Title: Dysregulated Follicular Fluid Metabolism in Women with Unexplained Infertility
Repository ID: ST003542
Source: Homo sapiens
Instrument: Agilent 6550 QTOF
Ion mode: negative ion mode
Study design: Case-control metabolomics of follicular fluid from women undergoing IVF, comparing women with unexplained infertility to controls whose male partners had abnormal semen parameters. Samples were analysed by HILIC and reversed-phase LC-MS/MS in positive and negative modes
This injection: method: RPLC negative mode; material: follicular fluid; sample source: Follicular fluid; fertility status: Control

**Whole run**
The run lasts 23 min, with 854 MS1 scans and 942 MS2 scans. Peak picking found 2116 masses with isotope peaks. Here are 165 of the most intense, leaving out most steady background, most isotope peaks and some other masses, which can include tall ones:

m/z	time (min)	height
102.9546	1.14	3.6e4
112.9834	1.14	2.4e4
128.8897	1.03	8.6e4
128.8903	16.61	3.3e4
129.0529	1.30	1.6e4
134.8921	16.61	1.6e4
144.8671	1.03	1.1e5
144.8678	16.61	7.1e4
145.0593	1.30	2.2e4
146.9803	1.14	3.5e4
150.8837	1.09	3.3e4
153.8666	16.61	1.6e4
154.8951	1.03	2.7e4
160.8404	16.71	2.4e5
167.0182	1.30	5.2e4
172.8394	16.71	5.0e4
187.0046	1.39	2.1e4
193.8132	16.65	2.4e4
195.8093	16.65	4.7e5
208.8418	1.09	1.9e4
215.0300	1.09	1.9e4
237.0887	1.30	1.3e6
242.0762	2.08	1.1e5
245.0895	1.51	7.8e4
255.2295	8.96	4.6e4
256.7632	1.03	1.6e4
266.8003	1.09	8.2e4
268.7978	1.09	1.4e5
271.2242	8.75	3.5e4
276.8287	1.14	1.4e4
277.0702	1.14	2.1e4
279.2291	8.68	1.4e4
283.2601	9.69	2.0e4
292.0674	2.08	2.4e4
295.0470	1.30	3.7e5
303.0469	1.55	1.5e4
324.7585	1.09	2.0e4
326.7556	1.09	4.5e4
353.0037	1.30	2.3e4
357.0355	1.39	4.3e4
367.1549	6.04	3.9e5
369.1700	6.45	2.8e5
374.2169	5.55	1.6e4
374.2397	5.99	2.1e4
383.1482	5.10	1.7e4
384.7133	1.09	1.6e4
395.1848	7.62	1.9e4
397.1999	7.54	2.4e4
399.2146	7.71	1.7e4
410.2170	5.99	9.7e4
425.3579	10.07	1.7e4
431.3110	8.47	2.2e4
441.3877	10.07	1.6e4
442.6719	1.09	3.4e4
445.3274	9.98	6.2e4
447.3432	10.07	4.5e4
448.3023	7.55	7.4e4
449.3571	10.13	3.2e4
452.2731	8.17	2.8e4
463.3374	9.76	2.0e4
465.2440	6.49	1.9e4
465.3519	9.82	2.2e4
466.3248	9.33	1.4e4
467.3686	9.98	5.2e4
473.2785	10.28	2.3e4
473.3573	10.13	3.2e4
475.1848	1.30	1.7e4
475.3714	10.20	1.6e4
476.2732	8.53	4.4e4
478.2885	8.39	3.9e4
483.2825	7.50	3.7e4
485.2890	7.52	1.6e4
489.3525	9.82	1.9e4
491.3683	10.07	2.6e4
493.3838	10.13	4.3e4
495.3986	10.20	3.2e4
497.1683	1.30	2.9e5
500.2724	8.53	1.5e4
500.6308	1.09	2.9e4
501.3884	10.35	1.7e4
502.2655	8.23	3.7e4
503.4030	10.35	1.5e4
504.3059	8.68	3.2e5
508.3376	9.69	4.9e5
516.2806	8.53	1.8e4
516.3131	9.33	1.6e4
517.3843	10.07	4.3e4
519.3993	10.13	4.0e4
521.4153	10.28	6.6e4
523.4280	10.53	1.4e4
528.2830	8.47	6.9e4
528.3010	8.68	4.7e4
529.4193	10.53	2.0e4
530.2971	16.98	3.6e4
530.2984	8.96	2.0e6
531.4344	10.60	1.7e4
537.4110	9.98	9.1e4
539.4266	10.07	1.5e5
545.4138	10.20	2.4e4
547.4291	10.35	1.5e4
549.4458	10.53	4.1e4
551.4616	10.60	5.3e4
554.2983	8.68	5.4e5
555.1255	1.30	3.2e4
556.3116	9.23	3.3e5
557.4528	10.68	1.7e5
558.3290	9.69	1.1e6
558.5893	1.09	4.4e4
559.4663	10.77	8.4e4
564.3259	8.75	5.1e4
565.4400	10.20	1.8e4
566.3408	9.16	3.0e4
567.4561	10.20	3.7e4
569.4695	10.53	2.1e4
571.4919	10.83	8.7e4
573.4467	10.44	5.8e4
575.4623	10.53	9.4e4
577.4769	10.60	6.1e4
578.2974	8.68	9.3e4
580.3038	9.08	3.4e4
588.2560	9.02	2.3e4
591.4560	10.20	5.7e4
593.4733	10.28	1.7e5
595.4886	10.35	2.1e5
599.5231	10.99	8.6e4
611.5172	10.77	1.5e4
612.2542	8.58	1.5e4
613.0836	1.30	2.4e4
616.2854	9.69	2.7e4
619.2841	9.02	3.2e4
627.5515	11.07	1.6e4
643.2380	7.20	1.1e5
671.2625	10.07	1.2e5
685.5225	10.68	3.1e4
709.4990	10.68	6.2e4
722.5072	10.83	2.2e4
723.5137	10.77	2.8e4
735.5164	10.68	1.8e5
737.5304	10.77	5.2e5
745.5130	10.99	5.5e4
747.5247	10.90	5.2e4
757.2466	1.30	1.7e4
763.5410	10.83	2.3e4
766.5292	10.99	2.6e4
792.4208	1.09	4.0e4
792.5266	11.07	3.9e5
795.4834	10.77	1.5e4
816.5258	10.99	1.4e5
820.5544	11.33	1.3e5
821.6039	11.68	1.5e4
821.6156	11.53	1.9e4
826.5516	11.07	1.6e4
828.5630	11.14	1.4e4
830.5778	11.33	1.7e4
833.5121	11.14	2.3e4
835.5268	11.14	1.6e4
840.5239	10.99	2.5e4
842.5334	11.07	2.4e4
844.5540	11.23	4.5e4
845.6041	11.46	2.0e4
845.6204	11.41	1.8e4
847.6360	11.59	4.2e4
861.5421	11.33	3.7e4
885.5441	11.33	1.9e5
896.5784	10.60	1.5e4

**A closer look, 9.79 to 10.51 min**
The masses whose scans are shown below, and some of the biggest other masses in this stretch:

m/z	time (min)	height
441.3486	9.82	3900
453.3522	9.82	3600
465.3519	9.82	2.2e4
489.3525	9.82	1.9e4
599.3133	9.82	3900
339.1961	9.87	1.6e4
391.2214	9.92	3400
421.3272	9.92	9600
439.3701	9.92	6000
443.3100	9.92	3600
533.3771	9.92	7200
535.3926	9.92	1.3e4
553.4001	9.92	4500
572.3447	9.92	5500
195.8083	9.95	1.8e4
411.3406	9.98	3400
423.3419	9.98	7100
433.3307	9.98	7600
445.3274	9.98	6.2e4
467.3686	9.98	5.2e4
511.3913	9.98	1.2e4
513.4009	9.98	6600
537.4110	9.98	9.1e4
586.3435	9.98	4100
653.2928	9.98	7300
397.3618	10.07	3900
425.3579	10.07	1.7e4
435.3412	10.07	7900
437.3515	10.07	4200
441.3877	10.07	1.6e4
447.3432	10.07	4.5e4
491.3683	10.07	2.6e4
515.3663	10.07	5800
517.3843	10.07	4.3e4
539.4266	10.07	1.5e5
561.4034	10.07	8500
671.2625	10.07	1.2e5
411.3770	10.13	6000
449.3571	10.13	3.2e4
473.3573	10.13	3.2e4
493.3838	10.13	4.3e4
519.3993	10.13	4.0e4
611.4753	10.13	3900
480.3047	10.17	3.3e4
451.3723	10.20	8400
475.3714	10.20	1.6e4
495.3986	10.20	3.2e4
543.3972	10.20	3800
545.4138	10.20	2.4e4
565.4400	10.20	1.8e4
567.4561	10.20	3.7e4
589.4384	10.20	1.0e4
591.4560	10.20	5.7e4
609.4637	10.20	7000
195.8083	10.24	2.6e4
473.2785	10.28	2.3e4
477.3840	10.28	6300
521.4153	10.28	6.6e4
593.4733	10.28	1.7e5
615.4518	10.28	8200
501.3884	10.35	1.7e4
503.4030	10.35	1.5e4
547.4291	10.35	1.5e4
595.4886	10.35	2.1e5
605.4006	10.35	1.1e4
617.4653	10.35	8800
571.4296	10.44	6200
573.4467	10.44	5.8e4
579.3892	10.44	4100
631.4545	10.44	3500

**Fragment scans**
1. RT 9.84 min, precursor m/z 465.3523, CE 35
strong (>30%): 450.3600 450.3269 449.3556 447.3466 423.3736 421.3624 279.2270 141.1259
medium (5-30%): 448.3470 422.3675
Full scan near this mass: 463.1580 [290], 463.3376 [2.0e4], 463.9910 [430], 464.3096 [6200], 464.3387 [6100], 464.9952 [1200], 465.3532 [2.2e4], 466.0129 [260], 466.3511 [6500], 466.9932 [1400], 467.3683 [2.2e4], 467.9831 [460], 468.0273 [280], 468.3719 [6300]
Best ion formula, uncertain: C28H49O5-. A better scan would help confirm this. Some main peaks are unassigned, so the spectrum may be mixed.

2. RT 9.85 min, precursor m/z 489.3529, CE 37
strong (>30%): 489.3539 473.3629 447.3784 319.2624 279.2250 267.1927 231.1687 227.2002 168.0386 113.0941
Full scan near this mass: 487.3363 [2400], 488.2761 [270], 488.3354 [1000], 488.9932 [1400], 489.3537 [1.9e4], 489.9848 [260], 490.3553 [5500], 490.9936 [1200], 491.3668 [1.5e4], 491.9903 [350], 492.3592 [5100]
The ion is C30H49O5-. A better scan would help confirm this. Some main peaks are unassigned, so the spectrum may be mixed.

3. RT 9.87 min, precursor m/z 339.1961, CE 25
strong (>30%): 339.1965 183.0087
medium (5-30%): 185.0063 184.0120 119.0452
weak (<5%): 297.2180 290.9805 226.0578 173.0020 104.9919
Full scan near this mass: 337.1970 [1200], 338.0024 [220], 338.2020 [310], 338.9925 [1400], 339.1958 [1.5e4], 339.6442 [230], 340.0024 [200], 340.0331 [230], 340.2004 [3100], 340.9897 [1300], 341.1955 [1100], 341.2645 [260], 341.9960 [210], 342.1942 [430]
Best ion formula, uncertain: C19H31O3S-.

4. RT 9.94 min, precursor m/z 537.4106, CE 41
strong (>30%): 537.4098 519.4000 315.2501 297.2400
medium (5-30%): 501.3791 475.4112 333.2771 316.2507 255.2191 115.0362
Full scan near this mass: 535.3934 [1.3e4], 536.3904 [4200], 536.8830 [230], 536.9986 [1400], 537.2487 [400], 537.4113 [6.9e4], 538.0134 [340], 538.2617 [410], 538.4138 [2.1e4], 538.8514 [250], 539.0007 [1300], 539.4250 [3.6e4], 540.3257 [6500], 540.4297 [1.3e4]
Best ion formula, uncertain: C32H57O6-. A better scan would help confirm this.
Annotated peaks: 297.2400: C18H33O3-; 315.2501: C18H35O4-; 333.2771: C22H37O2-; 475.4112: C31H55O3- loss of CH2O3; 519.4000: C32H55O5- loss of H2O; 537.4098: precursor

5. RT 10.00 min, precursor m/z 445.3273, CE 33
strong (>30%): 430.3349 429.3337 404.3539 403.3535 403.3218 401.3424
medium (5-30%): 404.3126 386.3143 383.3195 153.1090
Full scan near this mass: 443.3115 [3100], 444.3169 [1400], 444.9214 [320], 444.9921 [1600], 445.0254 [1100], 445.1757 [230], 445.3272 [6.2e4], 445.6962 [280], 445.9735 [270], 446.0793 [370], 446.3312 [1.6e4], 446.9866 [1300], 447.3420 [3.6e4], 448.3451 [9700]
Best ion formula, uncertain: C26H46NaO4-. Another ion of the same compound would help confirm this. Some main peaks are unassigned, so the spectrum may be mixed.

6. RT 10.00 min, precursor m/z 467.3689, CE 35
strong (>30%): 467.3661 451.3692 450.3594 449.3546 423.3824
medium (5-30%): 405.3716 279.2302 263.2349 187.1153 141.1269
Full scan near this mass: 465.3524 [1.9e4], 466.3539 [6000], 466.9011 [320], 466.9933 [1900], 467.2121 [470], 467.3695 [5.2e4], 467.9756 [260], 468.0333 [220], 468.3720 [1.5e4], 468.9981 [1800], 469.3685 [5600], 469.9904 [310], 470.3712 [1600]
Best ion formula, uncertain: C28H51O5-. A better scan would help confirm this.

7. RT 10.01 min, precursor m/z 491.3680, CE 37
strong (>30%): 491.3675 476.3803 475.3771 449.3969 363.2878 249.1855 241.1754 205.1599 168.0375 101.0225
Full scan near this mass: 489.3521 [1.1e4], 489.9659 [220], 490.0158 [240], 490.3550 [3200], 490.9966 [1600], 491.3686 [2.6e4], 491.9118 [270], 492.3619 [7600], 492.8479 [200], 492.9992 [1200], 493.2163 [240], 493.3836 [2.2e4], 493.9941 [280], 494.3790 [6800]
Best ion formula, uncertain: C30H51O5-. A better scan would help confirm this. Some main peaks are unassigned, so the spectrum may be mixed.

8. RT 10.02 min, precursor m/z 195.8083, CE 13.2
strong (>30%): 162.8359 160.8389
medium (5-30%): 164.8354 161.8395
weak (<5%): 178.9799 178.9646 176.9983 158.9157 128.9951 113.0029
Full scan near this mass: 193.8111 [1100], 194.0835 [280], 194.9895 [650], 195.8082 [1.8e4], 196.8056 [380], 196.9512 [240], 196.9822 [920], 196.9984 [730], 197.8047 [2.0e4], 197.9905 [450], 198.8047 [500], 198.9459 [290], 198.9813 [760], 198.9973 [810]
Likely inorganic or metal-containing ion.

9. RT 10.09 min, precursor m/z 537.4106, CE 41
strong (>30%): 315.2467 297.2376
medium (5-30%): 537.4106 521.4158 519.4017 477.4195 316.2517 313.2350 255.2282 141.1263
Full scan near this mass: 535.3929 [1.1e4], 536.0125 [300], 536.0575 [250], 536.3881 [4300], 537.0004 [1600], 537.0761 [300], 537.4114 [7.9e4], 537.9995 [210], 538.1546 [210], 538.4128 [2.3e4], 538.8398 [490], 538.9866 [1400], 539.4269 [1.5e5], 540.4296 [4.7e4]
Best ion formula, uncertain: C32H57O6-. A better scan would help confirm this. Some main peaks are unassigned, so the spectrum may be mixed.

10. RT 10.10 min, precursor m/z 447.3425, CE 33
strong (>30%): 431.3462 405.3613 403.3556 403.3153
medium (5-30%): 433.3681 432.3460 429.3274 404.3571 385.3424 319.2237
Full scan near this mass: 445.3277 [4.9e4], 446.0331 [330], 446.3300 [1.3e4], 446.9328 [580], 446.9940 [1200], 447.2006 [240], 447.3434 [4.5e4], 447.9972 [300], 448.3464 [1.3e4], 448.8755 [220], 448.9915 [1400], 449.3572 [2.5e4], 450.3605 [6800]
Best ion formula, uncertain: C28H47O4-. A better scan would help confirm this. Some main peaks are unassigned, so the spectrum may be mixed.

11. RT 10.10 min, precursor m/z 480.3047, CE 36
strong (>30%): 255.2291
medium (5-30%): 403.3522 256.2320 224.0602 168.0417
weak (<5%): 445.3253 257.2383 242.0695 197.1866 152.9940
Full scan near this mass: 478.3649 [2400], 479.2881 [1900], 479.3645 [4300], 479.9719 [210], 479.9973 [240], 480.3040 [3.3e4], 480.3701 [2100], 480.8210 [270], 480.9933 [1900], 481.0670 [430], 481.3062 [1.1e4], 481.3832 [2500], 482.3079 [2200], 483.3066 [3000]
Best ion formula, uncertain: C23H47NO7P-. Some main peaks are unassigned, so the spectrum may be mixed.

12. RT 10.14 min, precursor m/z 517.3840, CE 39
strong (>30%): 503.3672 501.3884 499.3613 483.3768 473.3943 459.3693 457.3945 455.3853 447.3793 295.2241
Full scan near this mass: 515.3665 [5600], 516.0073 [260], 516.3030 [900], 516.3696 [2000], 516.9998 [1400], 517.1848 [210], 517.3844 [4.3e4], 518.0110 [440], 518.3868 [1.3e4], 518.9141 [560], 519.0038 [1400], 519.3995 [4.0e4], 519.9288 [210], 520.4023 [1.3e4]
Best ion formula, uncertain: C32H53O5-. A better scan would help confirm this. Some main peaks are unassigned, so the spectrum may be mixed.

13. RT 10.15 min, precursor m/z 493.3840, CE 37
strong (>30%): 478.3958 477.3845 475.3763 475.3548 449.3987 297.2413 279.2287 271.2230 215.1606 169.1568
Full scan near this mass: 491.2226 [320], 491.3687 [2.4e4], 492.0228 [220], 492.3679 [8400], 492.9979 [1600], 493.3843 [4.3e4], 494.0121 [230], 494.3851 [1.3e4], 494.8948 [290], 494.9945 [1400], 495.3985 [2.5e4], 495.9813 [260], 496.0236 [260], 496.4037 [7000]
Best ion formula, uncertain: C30H53O5-. A better scan would help confirm this. Some main peaks are unassigned, so the spectrum may be mixed.

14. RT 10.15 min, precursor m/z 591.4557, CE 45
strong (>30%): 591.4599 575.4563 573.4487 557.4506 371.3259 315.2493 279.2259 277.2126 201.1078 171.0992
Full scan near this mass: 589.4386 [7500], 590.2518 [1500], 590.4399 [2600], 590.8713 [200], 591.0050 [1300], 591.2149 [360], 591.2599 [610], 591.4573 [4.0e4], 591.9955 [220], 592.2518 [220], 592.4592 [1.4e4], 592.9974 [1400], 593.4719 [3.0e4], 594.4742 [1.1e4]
Best ion formula, uncertain: C36H63O6-. A better scan would help confirm this. Some main peaks are unassigned, so the spectrum may be mixed.

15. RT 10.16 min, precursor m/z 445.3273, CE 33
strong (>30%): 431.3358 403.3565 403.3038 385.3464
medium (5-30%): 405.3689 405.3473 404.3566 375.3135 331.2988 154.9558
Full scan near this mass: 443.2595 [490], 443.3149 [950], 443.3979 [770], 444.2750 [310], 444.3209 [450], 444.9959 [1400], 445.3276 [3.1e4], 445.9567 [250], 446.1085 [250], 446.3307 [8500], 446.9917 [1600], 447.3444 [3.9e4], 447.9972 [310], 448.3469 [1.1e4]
Best ion formula, uncertain: C26H46NaO4-. Another ion of the same compound would help confirm this. Some main peaks are unassigned, so the spectrum may be mixed.

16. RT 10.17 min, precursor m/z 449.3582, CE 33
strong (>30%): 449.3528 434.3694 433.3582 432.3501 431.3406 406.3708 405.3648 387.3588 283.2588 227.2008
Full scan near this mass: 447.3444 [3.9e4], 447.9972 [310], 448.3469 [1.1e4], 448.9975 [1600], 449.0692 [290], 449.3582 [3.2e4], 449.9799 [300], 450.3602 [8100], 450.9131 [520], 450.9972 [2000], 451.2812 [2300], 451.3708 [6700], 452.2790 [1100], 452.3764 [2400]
The ion is C28H49O4-. A better scan would help confirm this. Some main peaks are unassigned, so the spectrum may be mixed.

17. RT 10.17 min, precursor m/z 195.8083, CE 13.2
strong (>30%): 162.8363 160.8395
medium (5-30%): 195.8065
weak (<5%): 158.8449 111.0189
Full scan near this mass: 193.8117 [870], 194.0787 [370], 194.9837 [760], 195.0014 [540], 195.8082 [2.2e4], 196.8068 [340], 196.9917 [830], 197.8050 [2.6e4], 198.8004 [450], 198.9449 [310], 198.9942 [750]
Likely inorganic or metal-containing ion.

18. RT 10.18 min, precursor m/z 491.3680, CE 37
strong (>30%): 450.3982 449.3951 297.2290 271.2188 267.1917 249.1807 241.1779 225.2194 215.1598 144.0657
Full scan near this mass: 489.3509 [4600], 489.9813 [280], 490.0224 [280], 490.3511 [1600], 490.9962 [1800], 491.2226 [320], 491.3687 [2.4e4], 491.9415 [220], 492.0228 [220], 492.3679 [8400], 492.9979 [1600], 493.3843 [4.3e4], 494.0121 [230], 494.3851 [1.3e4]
Best ion formula, uncertain: C30H51O5-. A better scan would help confirm this. Some main peaks are unassigned, so the spectrum may be mixed.

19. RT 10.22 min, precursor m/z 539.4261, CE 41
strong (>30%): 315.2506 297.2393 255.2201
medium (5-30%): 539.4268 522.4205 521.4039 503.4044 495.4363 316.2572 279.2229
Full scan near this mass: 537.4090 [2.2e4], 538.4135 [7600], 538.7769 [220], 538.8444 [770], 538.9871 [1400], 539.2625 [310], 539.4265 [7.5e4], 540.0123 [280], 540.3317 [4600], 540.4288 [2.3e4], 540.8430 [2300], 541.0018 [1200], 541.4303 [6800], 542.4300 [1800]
The ion is C32H59O6-. A better scan would help confirm this.

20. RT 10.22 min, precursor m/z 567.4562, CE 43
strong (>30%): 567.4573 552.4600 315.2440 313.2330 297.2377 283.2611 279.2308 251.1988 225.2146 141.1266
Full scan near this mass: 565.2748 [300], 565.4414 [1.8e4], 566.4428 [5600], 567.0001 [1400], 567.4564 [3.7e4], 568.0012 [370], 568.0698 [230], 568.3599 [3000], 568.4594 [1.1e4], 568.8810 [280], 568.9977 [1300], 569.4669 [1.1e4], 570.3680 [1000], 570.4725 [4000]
No annotation.

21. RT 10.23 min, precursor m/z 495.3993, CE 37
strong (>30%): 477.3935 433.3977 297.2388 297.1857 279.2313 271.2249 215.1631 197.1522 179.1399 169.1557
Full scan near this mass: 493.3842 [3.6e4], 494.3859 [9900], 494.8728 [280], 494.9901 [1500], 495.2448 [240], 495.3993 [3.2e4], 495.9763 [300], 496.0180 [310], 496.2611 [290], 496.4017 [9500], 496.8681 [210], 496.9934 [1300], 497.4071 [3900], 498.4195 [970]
Best ion formula, uncertain: C30H55O5-. A better scan would help confirm this. Some main peaks are unassigned, so the spectrum may be mixed.

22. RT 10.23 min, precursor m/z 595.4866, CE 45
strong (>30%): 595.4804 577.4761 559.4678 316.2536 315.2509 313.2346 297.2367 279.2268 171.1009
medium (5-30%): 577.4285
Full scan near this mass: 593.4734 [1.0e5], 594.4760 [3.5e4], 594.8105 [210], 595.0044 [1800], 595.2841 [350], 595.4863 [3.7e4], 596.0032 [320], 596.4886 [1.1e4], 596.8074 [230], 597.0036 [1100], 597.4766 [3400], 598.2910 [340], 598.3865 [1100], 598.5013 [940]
The ion is C36H67O6-. A better scan would help confirm this.

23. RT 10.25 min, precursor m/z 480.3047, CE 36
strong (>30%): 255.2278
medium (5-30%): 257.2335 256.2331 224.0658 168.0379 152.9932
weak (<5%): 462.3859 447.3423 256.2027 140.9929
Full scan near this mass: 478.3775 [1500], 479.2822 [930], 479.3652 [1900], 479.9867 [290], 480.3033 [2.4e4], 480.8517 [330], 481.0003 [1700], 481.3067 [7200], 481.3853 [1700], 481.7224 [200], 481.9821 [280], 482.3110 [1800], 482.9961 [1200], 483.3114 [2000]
Best ion formula, uncertain: C25H42N3O6-. A better scan would help confirm this. Some main peaks are unassigned, so the spectrum may be mixed.

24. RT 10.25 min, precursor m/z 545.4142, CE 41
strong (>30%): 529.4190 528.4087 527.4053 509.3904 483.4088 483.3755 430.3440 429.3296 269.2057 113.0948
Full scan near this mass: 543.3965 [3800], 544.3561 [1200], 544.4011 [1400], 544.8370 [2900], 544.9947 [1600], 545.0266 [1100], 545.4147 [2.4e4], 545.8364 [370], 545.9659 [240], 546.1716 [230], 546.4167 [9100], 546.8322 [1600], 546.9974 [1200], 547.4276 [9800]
Best ion formula, uncertain: C32H58NaO5-. Another ion of the same compound would help confirm this.

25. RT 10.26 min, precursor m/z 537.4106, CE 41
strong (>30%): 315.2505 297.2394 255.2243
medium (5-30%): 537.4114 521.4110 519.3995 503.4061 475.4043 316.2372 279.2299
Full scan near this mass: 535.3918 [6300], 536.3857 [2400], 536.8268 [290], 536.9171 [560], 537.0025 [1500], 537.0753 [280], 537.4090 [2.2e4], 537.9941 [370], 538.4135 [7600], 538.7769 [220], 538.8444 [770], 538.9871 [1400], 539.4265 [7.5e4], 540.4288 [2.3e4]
Best ion formula, uncertain: C32H57O6-. The call may need more than this one scan.
Annotated peaks: 279.2299: C18H31O2-; 297.2394: C18H33O3-; 315.2505: C18H35O4-; 316.2372: C21H32O2-•; 519.3995: C32H55O5- loss of H2O; 537.4114: precursor

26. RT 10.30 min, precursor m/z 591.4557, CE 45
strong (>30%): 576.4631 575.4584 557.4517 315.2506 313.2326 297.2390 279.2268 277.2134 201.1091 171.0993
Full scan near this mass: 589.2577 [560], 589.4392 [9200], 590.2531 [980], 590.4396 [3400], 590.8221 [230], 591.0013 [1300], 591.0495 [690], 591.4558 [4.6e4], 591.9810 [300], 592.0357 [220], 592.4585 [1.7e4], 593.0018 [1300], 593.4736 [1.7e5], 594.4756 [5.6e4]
Best ion formula, uncertain: C36H63O6-. The call may need more than this one scan. Some main peaks are unassigned, so the spectrum may be mixed.

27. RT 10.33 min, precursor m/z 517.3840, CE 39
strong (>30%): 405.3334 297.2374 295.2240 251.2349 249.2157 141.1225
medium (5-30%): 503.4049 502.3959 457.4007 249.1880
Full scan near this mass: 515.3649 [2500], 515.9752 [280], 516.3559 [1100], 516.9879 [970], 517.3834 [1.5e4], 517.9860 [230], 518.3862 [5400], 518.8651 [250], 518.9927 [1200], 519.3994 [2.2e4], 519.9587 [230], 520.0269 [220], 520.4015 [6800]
The ion is C30H54NaO5-. Another ion of the same compound would help confirm this.

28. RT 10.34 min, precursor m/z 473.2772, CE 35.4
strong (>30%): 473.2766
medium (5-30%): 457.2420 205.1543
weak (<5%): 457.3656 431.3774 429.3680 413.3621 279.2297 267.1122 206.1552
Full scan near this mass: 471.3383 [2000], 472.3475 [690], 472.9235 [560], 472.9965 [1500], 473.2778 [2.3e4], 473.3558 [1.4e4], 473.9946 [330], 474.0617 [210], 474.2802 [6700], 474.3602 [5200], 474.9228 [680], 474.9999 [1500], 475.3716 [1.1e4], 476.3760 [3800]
The ion is C28H42O4P-. A better scan would help confirm this.

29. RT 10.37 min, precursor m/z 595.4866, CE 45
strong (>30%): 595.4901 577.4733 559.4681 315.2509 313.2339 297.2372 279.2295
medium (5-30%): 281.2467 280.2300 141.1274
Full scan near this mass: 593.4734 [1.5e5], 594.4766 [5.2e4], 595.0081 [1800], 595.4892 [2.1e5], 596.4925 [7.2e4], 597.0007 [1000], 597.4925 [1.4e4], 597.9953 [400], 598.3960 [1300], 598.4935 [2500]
The ion is C36H67O6-. Likely class: Fatty Acyls. A better scan would help confirm this.
Annotated peaks: 141.1274: C9H17O-; 279.2295: C18H31O2-; 281.2467: C18H33O2-; 315.2509: C18H35O4-; 559.4681: C36H63O4- loss of 2 H2O; 595.4901: precursor

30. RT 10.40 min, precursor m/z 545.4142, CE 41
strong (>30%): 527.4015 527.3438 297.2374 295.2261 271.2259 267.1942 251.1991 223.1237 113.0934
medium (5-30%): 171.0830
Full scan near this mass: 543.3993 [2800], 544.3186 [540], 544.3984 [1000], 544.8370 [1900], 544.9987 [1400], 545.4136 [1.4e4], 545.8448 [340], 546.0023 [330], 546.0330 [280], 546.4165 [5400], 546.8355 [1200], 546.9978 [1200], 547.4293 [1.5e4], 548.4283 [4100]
Best ion formula, uncertain: C32H58NaO5-. Another ion of the same compound would help confirm this. Some main peaks are unassigned, so the spectrum may be mixed.

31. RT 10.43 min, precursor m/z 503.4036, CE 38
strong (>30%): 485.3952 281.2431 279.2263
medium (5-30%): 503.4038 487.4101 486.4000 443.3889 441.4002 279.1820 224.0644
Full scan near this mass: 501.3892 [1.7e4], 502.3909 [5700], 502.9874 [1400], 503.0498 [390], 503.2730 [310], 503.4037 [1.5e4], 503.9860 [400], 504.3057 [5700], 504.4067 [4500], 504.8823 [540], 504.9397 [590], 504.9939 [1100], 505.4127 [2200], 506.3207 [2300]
Best ion formula, uncertain: C32H55O4-. A better scan would help confirm this. Some main peaks are unassigned, so the spectrum may be mixed.

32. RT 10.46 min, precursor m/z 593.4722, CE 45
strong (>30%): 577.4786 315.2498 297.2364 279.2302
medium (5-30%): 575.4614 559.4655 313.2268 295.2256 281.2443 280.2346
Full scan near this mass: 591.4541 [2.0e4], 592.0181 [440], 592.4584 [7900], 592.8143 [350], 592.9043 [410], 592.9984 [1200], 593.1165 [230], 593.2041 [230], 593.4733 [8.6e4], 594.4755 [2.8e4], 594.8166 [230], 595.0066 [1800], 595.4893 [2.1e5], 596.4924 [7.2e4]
Best ion formula, uncertain: C36H65O6-. Another ion of the same compound would help confirm this.

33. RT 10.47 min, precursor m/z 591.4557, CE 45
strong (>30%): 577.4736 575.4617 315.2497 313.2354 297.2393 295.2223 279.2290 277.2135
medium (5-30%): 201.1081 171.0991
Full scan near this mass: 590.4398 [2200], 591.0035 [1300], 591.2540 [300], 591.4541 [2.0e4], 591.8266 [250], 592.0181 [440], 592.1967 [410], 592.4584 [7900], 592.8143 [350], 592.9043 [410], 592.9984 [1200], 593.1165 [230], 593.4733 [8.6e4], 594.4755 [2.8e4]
Best ion formula, uncertain: C36H63O6-. The call may need more than this one scan.
Annotated peaks: 277.2135: C18H29O2-; 279.2290: C18H31O2-; 297.2393: C18H33O3-; 313.2354: C18H33O4-; 315.2497: C18H35O4-

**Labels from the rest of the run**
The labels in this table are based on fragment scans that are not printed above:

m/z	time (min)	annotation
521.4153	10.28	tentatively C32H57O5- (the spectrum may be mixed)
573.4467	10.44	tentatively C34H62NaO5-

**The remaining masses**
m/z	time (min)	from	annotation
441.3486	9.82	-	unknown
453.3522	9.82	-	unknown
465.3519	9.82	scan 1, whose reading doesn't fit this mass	unknown
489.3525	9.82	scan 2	probably C30H49O5- (the spectrum may be mixed)
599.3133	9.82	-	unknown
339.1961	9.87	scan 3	tentatively C19H31O3S-
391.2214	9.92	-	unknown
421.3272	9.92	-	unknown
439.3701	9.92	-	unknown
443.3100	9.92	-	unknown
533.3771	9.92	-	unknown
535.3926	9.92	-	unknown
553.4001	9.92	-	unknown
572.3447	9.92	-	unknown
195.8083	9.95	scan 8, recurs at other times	probably an inorganic or metal-containing ion (perhaps background, or a peak's tail)
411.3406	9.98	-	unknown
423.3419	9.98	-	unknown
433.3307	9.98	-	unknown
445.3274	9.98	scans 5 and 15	tentatively C26H46NaO4- (the spectrum may be mixed)
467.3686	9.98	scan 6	tentatively C28H51O5-
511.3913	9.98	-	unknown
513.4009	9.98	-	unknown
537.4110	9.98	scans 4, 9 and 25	tentatively C32H57O6-
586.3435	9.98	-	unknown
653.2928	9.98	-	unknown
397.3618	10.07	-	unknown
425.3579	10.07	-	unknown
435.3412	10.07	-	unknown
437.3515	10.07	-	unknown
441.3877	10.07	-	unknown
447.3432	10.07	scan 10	tentatively C28H47O4- (the spectrum may be mixed)
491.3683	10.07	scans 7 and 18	tentatively C30H51O5- (the spectrum may be mixed)
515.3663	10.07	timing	probably [M+Na-2H]- of the molecule that gives 493.3838 (tentatively C30H54O5)
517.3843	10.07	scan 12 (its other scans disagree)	tentatively C32H53O5- (the spectrum may be mixed)
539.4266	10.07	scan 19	probably C32H59O6-
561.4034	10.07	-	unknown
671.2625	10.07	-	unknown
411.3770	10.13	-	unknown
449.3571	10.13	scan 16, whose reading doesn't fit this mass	unknown
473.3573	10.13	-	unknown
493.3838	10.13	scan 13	tentatively C30H53O5- (the spectrum may be mixed), which with 515.3663 and 475.3714 fits [M-H]- of C30H54O5
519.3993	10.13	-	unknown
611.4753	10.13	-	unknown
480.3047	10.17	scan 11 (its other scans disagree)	tentatively C23H47NO7P- (the spectrum may be mixed)
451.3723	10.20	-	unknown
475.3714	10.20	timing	probably [M-H-H2O]- of the molecule that gives 493.3838 (tentatively C30H54O5)
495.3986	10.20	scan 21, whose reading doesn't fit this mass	unknown
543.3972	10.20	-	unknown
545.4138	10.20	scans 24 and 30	tentatively C32H58NaO5-
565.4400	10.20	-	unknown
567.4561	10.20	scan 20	unknown
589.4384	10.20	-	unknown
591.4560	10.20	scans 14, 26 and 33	tentatively C36H63O6- (the spectrum may be mixed)
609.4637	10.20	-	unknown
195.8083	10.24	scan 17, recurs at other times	probably an inorganic or metal-containing ion (perhaps background, or a peak's tail)
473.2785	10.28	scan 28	probably C28H42O4P-
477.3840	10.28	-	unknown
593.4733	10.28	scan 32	tentatively C36H65O6-
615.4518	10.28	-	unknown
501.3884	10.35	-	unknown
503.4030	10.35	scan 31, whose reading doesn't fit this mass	unknown
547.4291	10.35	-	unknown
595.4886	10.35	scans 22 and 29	probably C36H67O6-
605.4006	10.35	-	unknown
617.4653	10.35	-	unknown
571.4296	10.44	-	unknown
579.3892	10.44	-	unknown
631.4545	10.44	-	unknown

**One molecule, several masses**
- At 10.13 min, 3 masses probably come from one molecule, C30H54O5: 493.3838 [M-H]-, 515.3663 [M+Na-2H]- and 475.3714 [M-H-H2O]-.